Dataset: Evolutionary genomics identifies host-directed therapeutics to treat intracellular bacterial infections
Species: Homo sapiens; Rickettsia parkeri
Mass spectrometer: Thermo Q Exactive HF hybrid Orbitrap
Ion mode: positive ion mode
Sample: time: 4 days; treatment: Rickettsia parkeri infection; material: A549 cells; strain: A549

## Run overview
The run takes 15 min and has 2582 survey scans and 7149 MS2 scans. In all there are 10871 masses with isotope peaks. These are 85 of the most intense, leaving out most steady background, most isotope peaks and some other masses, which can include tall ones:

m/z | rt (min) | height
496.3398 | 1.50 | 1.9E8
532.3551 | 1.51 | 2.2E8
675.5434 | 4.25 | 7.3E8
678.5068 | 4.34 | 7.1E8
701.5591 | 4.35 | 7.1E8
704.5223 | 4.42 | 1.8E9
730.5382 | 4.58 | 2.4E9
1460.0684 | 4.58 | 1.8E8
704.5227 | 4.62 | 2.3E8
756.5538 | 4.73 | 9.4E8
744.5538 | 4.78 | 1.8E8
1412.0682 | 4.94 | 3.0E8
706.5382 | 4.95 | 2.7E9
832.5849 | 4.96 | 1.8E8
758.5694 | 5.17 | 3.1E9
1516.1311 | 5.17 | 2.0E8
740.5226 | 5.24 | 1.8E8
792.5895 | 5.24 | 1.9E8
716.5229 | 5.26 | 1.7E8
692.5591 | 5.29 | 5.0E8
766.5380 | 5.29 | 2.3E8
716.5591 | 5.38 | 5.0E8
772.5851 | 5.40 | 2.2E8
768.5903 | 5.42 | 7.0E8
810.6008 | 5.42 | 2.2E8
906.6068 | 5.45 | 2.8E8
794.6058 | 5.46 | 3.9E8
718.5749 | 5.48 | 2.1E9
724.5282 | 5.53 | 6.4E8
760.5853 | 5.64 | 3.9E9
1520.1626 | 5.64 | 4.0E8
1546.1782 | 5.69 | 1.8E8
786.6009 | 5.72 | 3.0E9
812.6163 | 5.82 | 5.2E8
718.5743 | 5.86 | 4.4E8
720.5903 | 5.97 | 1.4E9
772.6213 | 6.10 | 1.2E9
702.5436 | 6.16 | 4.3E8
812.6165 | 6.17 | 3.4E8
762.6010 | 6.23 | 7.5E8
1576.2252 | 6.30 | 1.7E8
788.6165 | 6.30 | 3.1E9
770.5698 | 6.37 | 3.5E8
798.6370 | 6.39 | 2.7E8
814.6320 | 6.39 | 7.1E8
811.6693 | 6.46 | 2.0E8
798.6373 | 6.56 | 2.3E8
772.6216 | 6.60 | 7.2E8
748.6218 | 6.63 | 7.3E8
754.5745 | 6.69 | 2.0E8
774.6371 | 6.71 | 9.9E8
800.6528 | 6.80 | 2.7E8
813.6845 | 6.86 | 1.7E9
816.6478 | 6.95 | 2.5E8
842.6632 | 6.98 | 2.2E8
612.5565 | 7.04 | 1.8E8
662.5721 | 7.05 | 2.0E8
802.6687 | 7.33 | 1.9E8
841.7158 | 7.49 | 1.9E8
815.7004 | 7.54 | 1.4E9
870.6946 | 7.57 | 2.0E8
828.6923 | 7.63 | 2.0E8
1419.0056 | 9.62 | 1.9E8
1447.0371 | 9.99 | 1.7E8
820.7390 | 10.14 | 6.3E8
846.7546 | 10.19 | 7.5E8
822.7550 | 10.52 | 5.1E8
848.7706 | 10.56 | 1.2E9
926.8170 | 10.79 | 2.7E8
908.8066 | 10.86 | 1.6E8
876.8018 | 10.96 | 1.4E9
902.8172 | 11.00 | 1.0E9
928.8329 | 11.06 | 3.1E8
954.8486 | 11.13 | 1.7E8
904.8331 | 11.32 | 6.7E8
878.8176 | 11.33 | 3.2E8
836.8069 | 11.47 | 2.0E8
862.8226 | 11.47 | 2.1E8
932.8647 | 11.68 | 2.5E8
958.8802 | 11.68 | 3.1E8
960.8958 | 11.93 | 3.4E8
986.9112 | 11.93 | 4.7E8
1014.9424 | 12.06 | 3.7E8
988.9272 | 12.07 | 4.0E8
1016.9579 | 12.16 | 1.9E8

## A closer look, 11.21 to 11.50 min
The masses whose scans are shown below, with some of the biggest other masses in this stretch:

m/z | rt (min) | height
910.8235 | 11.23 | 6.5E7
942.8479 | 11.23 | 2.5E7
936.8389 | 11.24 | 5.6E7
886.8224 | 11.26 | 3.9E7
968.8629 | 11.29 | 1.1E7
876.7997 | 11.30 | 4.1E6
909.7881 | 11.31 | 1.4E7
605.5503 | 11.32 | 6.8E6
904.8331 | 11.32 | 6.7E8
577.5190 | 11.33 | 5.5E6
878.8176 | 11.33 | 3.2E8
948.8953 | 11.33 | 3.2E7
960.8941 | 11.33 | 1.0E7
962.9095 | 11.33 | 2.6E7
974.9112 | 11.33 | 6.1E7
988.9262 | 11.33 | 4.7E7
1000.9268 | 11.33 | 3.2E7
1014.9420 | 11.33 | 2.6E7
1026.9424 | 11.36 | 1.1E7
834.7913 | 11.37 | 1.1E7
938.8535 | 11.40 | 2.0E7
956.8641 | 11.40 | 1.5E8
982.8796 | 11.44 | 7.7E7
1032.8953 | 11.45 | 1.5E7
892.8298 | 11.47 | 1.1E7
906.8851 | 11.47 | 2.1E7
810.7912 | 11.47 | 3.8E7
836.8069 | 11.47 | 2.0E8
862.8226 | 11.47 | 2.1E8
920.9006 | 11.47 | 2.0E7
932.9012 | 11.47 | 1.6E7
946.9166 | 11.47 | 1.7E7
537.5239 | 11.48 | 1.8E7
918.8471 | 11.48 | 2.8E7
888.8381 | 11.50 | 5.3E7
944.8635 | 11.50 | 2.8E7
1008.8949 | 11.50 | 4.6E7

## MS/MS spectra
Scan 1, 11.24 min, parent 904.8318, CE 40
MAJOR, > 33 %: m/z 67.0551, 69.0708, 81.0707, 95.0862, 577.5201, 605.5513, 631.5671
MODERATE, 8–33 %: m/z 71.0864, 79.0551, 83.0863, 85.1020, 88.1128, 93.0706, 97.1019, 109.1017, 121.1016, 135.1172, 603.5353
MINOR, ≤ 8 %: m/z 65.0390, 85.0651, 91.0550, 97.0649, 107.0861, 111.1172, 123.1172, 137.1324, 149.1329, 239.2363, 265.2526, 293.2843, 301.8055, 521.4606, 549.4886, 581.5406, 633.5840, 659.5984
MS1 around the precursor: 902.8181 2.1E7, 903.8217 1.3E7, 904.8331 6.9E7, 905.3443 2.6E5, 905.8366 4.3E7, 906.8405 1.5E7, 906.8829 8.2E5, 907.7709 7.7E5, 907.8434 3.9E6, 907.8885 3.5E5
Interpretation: Composition C57H110NO6+; not identified further. (p = 1.00). Likely class: Glycerolipids.
Fragment ions: 633.5840: C41H77O4+; 135.1172: C10H15+; 123.1172: C9H15+; 121.1016: C9H13+; 111.1172: C8H15+; 109.1017: C8H13+; 107.0861: C8H11+; 97.1019: C7H13+; 95.0862: C7H11+; 93.0706: C7H9+; 85.1020: C6H13+; 83.0863: C6H11+; 81.0707: C6H9+; 79.0551: C6H7+; 71.0864: C5H11+; 69.0708: C5H9+; 67.0551: C5H7+

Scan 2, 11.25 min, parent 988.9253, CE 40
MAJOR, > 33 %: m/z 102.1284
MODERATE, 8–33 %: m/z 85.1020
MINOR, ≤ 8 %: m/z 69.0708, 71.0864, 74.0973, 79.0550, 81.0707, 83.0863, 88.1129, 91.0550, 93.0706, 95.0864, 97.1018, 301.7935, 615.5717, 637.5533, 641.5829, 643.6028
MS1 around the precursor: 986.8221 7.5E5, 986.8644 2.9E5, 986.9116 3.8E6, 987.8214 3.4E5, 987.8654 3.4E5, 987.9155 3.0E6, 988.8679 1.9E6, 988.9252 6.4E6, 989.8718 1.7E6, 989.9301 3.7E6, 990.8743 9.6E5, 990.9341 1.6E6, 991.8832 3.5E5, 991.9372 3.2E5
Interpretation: Tentative composition C63H122NO6+. (p = 0.80).
Fragment ions: 85.1020: C6H13+

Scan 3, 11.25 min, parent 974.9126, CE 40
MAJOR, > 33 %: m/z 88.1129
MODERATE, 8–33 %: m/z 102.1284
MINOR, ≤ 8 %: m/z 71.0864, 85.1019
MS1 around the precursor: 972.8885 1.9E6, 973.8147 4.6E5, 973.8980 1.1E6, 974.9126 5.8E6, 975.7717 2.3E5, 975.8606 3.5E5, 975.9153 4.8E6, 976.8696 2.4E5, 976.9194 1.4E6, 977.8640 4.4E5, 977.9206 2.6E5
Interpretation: Tentative composition C62H120NO6+. (p = 0.82)

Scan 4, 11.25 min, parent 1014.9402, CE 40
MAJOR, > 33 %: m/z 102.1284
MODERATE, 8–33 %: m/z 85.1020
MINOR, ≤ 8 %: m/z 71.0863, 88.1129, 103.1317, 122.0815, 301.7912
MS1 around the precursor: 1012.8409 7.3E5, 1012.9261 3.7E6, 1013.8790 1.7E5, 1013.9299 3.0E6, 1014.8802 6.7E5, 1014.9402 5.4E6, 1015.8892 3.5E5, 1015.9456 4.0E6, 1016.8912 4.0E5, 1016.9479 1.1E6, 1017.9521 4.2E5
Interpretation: Composition C65H124NO6+; not identified further. (p = 0.91). Likely class: Glycerolipids.
Fragment ions: 85.1020: C6H13+

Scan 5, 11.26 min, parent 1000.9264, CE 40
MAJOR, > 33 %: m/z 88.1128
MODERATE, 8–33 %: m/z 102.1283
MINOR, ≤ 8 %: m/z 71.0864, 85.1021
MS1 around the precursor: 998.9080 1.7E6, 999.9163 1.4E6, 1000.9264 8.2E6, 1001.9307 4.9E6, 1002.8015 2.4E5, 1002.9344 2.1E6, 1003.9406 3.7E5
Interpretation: Tentative composition C64H122NO6+. (p = 0.83) Likely class: Glycerolipids.

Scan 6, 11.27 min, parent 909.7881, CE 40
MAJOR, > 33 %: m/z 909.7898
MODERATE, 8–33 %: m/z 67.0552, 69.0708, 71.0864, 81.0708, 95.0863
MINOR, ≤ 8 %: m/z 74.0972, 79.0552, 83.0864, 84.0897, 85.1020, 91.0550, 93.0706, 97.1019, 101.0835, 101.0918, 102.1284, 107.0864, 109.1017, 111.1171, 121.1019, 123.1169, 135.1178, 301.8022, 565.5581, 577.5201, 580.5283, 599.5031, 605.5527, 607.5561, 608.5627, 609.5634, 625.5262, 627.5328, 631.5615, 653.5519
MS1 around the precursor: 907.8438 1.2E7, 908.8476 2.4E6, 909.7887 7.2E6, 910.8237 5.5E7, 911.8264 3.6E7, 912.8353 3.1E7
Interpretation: Likely formula C57H106O6 ([M+Na]+, ion C57H106NaO6+). (p = 0.91). Likely class: Glycerolipids.
Fragment ions: 909.7898: C57H106NaO6+ precursor; 653.5519: C41H74NaO4+; 599.5031: C37H68NaO4+; 577.5201: C35H70NaO4+; 565.5581: C37H73O3+; 135.1178: C10H15+; 123.1169: C9H15+; 121.1019: C9H13+; 111.1171: C8H15+; 109.1017: C8H13+; 107.0864: C8H11+; 97.1019: C7H13+; 95.0863: C7H11+; 93.0706: C7H9+; 91.0550: C7H7+; 85.1020: C6H13+; 83.0864: C6H11+; 81.0708: C6H9+; 79.0552: C6H7+; 71.0864: C5H11+; 69.0708: C5H9+; 67.0552: C5H7+

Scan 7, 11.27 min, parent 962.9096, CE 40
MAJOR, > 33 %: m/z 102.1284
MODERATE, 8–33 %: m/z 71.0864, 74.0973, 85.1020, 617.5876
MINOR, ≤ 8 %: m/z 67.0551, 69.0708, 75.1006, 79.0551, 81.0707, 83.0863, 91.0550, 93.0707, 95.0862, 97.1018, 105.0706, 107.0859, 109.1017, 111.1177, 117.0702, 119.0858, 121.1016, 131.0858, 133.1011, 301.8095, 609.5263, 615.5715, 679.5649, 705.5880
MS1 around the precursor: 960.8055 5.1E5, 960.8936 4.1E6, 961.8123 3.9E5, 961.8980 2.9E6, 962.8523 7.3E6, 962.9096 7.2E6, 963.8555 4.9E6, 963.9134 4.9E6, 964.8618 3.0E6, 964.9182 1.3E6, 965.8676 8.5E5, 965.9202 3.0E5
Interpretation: Tentative composition C61H120NO6+. This scan alone may not settle the call. (p = 0.83) The spectrum may be mixed.
Fragment ions: 85.1020: C6H13+; 83.0863: C6H11+; 81.0707: C6H9+; 71.0864: C5H11+; 69.0708: C5H9+; 67.0551: C5H7+

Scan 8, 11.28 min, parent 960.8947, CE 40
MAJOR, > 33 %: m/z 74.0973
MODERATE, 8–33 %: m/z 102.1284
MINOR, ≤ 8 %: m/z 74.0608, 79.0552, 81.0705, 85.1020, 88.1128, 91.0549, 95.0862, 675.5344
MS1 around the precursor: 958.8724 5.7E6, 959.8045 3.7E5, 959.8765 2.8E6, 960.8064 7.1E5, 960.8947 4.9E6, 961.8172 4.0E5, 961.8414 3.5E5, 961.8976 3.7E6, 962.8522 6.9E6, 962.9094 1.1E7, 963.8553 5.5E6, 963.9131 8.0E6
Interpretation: Composition C61H118NO6+; not identified further. (p = 0.92)

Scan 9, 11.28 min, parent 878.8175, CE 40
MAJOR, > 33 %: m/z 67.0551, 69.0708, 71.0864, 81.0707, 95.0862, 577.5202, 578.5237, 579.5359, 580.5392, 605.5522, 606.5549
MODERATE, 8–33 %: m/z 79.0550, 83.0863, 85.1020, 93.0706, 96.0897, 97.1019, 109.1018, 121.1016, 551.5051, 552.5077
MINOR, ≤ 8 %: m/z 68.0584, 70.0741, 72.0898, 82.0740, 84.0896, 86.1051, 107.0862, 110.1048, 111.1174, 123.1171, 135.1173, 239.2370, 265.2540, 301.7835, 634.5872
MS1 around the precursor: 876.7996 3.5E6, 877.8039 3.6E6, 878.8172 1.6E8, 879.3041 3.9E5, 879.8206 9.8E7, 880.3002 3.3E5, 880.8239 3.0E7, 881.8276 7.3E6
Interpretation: triacylglycerol; TG 52:1; C55H104O6; [M+NH4]+.
Fragment ions: 551.5051: C35H67O4+; 135.1173: C10H15+; 123.1171: C9H15+; 121.1016: C9H13+; 111.1174: C8H15+; 109.1018: C8H13+; 107.0862: C8H11+; 97.1019: C7H13+; 95.0862: C7H11+; 93.0706: C7H9+; 85.1020: C6H13+; 83.0863: C6H11+; 81.0707: C6H9+; 79.0550: C6H7+; 71.0864: C5H11+; 69.0708: C5H9+; 67.0551: C5H7+

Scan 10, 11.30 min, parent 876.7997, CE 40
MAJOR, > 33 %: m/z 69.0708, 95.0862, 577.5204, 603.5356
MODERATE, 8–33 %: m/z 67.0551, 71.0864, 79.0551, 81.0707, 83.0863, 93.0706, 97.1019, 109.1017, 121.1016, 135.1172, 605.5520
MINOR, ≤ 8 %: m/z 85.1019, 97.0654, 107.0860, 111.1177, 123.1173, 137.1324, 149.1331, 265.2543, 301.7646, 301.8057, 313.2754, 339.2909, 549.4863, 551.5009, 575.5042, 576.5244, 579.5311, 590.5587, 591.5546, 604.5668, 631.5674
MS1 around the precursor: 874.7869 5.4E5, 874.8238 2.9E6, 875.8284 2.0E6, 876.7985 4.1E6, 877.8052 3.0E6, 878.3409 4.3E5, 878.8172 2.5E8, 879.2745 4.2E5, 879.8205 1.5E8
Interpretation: Level 3: TG 52:2 | C55H102O6 | [M+NH4]+.
Fragment ions: 265.2543: C18H33O+; 135.1172: C10H15+; 123.1173: C9H15+; 121.1016: C9H13+; 111.1177: C8H15+; 109.1017: C8H13+; 107.0860: C8H11+; 97.1019: C7H13+; 95.0862: C7H11+; 93.0706: C7H9+; 85.1019: C6H13+; 83.0863: C6H11+; 81.0707: C6H9+; 79.0551: C6H7+; 71.0864: C5H11+; 69.0708: C5H9+; 67.0551: C5H7+

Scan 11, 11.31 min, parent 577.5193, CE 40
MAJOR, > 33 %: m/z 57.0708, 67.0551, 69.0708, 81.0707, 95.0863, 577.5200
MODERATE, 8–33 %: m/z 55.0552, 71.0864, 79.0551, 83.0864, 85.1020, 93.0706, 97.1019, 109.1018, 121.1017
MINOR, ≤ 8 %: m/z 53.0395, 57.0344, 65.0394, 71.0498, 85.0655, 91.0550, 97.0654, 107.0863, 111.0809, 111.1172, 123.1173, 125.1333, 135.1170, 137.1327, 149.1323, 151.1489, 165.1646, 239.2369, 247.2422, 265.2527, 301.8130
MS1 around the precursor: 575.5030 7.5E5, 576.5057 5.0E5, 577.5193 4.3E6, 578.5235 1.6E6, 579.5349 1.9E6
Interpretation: Composition C37H69O4+; not identified further. (p = 1.00). Likely class: Glycerolipids.
Fragment ions: 577.5200: C37H69O4+ precursor; 165.1646: C12H21+; 137.1327: C10H17+; 135.1170: C10H15+; 125.1333: C9H17+; 123.1173: C9H15+; 121.1017: C9H13+; 111.1172: C8H15+; 109.1018: C8H13+; 107.0863: C8H11+; 97.1019: C7H13+; 95.0863: C7H11+; 93.0706: C7H9+; 85.1020: C6H13+; 83.0864: C6H11+; 81.0707: C6H9+; 79.0551: C6H7+; 71.0864: C5H11+; 69.0708: C5H9+; 67.0551: C5H7+; 57.0708: C4H9+; 57.0344: C3H5O+; 55.0552: C4H7+

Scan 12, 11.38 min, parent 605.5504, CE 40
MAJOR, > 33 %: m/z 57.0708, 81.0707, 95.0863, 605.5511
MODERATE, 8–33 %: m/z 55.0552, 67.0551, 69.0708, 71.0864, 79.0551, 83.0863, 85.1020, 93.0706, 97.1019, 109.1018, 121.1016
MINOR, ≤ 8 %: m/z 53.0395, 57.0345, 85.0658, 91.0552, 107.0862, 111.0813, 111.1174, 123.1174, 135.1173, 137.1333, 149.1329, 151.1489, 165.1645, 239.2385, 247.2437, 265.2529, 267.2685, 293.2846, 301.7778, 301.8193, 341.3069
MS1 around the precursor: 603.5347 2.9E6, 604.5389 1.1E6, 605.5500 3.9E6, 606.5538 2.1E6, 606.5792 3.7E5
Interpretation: Likely formula C39H74O5 ([M+H-H2O]+, ion C39H73O4+). (p = 0.95). Likely class: Glycerolipids.
Fragment ions: 605.5511: C39H73O4+ precursor; 151.1489: C11H19+; 149.1329: C11H17+; 137.1333: C10H17+; 135.1173: C10H15+; 123.1174: C9H15+; 121.1016: C9H13+; 111.1174: C8H15+; 109.1018: C8H13+; 107.0862: C8H11+; 97.1019: C7H13+; 95.0863: C7H11+; 93.0706: C7H9+; 91.0552: C7H7+; 85.1020: C6H13+; 85.0658: C5H9O+; 83.0863: C6H11+; 81.0707: C6H9+; 79.0551: C6H7+; 71.0864: C5H11+; 69.0708: C5H9+; 67.0551: C5H7+; 57.0708: C4H9+; 55.0552: C4H7+

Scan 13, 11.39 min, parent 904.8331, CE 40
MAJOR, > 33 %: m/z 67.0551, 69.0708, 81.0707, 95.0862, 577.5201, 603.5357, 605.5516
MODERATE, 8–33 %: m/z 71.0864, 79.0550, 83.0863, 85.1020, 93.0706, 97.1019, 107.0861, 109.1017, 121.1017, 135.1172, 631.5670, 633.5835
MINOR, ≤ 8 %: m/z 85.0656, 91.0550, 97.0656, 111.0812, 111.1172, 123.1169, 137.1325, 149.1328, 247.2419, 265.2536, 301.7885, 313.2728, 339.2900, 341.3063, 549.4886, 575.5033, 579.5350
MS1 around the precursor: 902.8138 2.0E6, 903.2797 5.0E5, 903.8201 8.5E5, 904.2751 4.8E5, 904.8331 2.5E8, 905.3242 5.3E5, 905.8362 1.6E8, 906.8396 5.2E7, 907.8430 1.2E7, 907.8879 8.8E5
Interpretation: Appears at about the same time as scan 6, and together they fit one molecule, C57H106O6, as [M+Na]+ there and [M+NH4]+ here. triacylglycerol; TG 54:2; C57H106O6; [M+NH4]+.
Fragment ions: 265.2536: C18H33O+; 149.1328: C11H17+; 135.1172: C10H15+; 123.1169: C9H15+; 121.1017: C9H13+; 111.1172: C8H15+; 111.0812: C7H11O+; 109.1017: C8H13+; 107.0861: C8H11+; 97.1019: C7H13+; 95.0862: C7H11+; 93.0706: C7H9+; 85.1020: C6H13+; 83.0863: C6H11+; 81.0707: C6H9+; 79.0550: C6H7+; 71.0864: C5H11+; 69.0708: C5H9+; 67.0551: C5H7+

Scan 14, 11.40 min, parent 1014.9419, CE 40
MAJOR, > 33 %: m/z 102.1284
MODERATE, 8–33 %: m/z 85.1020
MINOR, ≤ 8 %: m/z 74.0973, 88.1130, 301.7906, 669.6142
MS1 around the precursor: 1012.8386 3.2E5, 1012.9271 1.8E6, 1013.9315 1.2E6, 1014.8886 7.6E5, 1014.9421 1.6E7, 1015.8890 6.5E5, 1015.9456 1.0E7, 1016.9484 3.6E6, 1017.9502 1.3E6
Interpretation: Composition C65H124NO6+; not identified further. (p = 0.91). Likely class: Glycerolipids.
Fragment ions: 85.1020: C6H13+

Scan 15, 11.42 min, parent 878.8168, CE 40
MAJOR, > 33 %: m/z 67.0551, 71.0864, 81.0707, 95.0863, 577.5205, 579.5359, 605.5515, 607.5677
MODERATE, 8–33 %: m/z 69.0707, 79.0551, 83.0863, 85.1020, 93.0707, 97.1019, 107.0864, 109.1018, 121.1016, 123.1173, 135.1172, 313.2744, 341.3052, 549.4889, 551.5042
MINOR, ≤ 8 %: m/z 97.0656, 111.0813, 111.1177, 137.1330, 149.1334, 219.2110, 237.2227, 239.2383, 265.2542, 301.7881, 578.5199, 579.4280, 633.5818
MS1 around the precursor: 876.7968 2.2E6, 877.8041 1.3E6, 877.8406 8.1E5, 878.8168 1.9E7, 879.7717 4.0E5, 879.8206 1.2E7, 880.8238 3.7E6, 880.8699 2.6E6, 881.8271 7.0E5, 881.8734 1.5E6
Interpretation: Level 3: TG 52:1 | C55H104O6 | [M+NH4]+. Sum composition; the individual chains are not resolved.
Fragment ions: 265.2542: C18H33O+; 239.2383: C16H31O+; 149.1334: C11H17+; 135.1172: C10H15+; 123.1173: C9H15+; 121.1016: C9H13+; 111.1177: C8H15+; 111.0813: C7H11O+; 109.1018: C8H13+; 107.0864: C8H11+; 97.1019: C7H13+; 97.0656: C6H9O+; 95.0863: C7H11+; 93.0707: C7H9+; 85.1020: C6H13+; 83.0863: C6H11+; 81.0707: C6H9+; 79.0551: C6H7+; 71.0864: C5H11+; 69.0707: C5H9+; 67.0551: C5H7+

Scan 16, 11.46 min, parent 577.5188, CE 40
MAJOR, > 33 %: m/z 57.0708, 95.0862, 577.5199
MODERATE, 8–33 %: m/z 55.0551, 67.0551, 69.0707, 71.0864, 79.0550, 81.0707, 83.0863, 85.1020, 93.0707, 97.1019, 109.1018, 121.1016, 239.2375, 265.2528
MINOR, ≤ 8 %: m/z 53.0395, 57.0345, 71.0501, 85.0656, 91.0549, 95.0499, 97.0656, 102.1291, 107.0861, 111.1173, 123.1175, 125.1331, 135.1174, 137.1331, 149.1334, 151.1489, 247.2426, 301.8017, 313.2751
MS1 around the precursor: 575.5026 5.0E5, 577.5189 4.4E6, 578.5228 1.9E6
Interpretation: Composition C37H69O4+; not identified further. (p = 1.00). Likely class: Glycerolipids.
Fragment ions: 577.5199: C37H69O4+ precursor; 149.1334: C11H17+; 137.1331: C10H17+; 135.1174: C10H15+; 123.1175: C9H15+; 121.1016: C9H13+; 111.1173: C8H15+; 109.1018: C8H13+; 107.0861: C8H11+; 97.1019: C7H13+; 95.0862: C7H11+; 93.0707: C7H9+; 85.1020: C6H13+; 83.0863: C6H11+; 81.0707: C6H9+; 79.0550: C6H7+; 71.0864: C5H11+; 69.0707: C5H9+; 67.0551: C5H7+; 57.0708: C4H9+; 55.0551: C4H7+

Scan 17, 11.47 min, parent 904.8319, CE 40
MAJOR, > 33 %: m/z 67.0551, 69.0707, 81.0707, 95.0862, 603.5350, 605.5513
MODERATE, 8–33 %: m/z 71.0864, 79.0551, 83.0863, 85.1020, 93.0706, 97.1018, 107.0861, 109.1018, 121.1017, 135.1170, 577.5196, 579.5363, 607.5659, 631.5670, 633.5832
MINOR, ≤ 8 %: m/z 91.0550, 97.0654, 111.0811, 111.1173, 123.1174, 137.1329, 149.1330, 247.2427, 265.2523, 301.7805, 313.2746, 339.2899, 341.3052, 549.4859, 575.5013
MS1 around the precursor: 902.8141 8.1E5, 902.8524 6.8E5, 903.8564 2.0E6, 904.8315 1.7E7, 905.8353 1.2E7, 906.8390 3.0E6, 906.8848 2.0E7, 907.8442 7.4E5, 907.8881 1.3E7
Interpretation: This mass peaks at the same time as that of scan 6, and the two masses fit one molecule, C57H106O6, as [M+Na]+ there and [M+NH4]+ here. Lipid: TG 54:2 (C57H106O6, [M+NH4]+).
Fragment ions: 149.1330: C11H17+; 135.1170: C10H15+; 123.1174: C9H15+; 121.1017: C9H13+; 111.1173: C8H15+; 111.0811: C7H11O+; 109.1018: C8H13+; 107.0861: C8H11+; 97.1018: C7H13+; 97.0654: C6H9O+; 95.0862: C7H11+; 93.0706: C7H9+; 91.0550: C7H7+; 85.1020: C6H13+; 83.0863: C6H11+; 81.0707: C6H9+; 79.0551: C6H7+; 71.0864: C5H11+; 69.0707: C5H9+; 67.0551: C5H7+

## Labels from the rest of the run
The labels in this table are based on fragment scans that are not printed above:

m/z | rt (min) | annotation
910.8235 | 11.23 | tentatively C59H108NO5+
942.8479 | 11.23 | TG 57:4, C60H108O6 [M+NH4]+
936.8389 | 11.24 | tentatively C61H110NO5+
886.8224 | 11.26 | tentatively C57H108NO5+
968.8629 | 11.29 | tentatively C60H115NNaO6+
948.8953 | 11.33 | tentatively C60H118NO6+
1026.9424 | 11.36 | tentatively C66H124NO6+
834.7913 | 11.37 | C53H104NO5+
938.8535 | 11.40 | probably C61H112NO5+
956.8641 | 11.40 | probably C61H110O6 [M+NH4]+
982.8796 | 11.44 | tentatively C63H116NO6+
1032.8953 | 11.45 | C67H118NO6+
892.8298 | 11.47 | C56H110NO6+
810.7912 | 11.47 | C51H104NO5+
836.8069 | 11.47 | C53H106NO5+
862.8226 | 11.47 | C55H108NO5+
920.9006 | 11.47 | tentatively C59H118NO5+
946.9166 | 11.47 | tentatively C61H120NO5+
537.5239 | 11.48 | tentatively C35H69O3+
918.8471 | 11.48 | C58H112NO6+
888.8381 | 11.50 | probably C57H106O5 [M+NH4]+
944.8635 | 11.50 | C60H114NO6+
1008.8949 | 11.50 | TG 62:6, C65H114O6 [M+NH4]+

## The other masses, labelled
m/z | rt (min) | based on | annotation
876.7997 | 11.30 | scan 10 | TG 52:2, C55H102O6 [M+NH4]+
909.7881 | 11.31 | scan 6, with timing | probably [M+Na]+ of the molecule that gives 904.8331 (TG 54:2)
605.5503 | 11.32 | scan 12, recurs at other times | probably C39H74O5 [M+H-H2O]+ (perhaps background, or a peak's tail)
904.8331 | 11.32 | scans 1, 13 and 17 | TG 54:2, C57H106O6 [M+NH4]+
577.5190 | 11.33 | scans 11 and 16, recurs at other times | C37H69O4+ (perhaps background, or a peak's tail)
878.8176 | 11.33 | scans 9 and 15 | TG 52:1, C55H104O6 [M+NH4]+
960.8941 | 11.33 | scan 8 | C61H118NO6+
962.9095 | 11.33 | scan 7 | tentatively C61H120NO6+ (the spectrum may be mixed)
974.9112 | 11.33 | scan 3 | tentatively C62H120NO6+
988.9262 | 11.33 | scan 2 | tentatively C63H122NO6+
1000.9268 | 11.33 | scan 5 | tentatively C64H122NO6+
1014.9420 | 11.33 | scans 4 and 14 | C65H124NO6+
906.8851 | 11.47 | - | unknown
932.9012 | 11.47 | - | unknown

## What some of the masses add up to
- At 11.32 min, 2 masses probably come from one molecule, TG 54:2 (C57H106O6): 904.8331 [M+NH4]+ and 909.7881 [M+Na]+.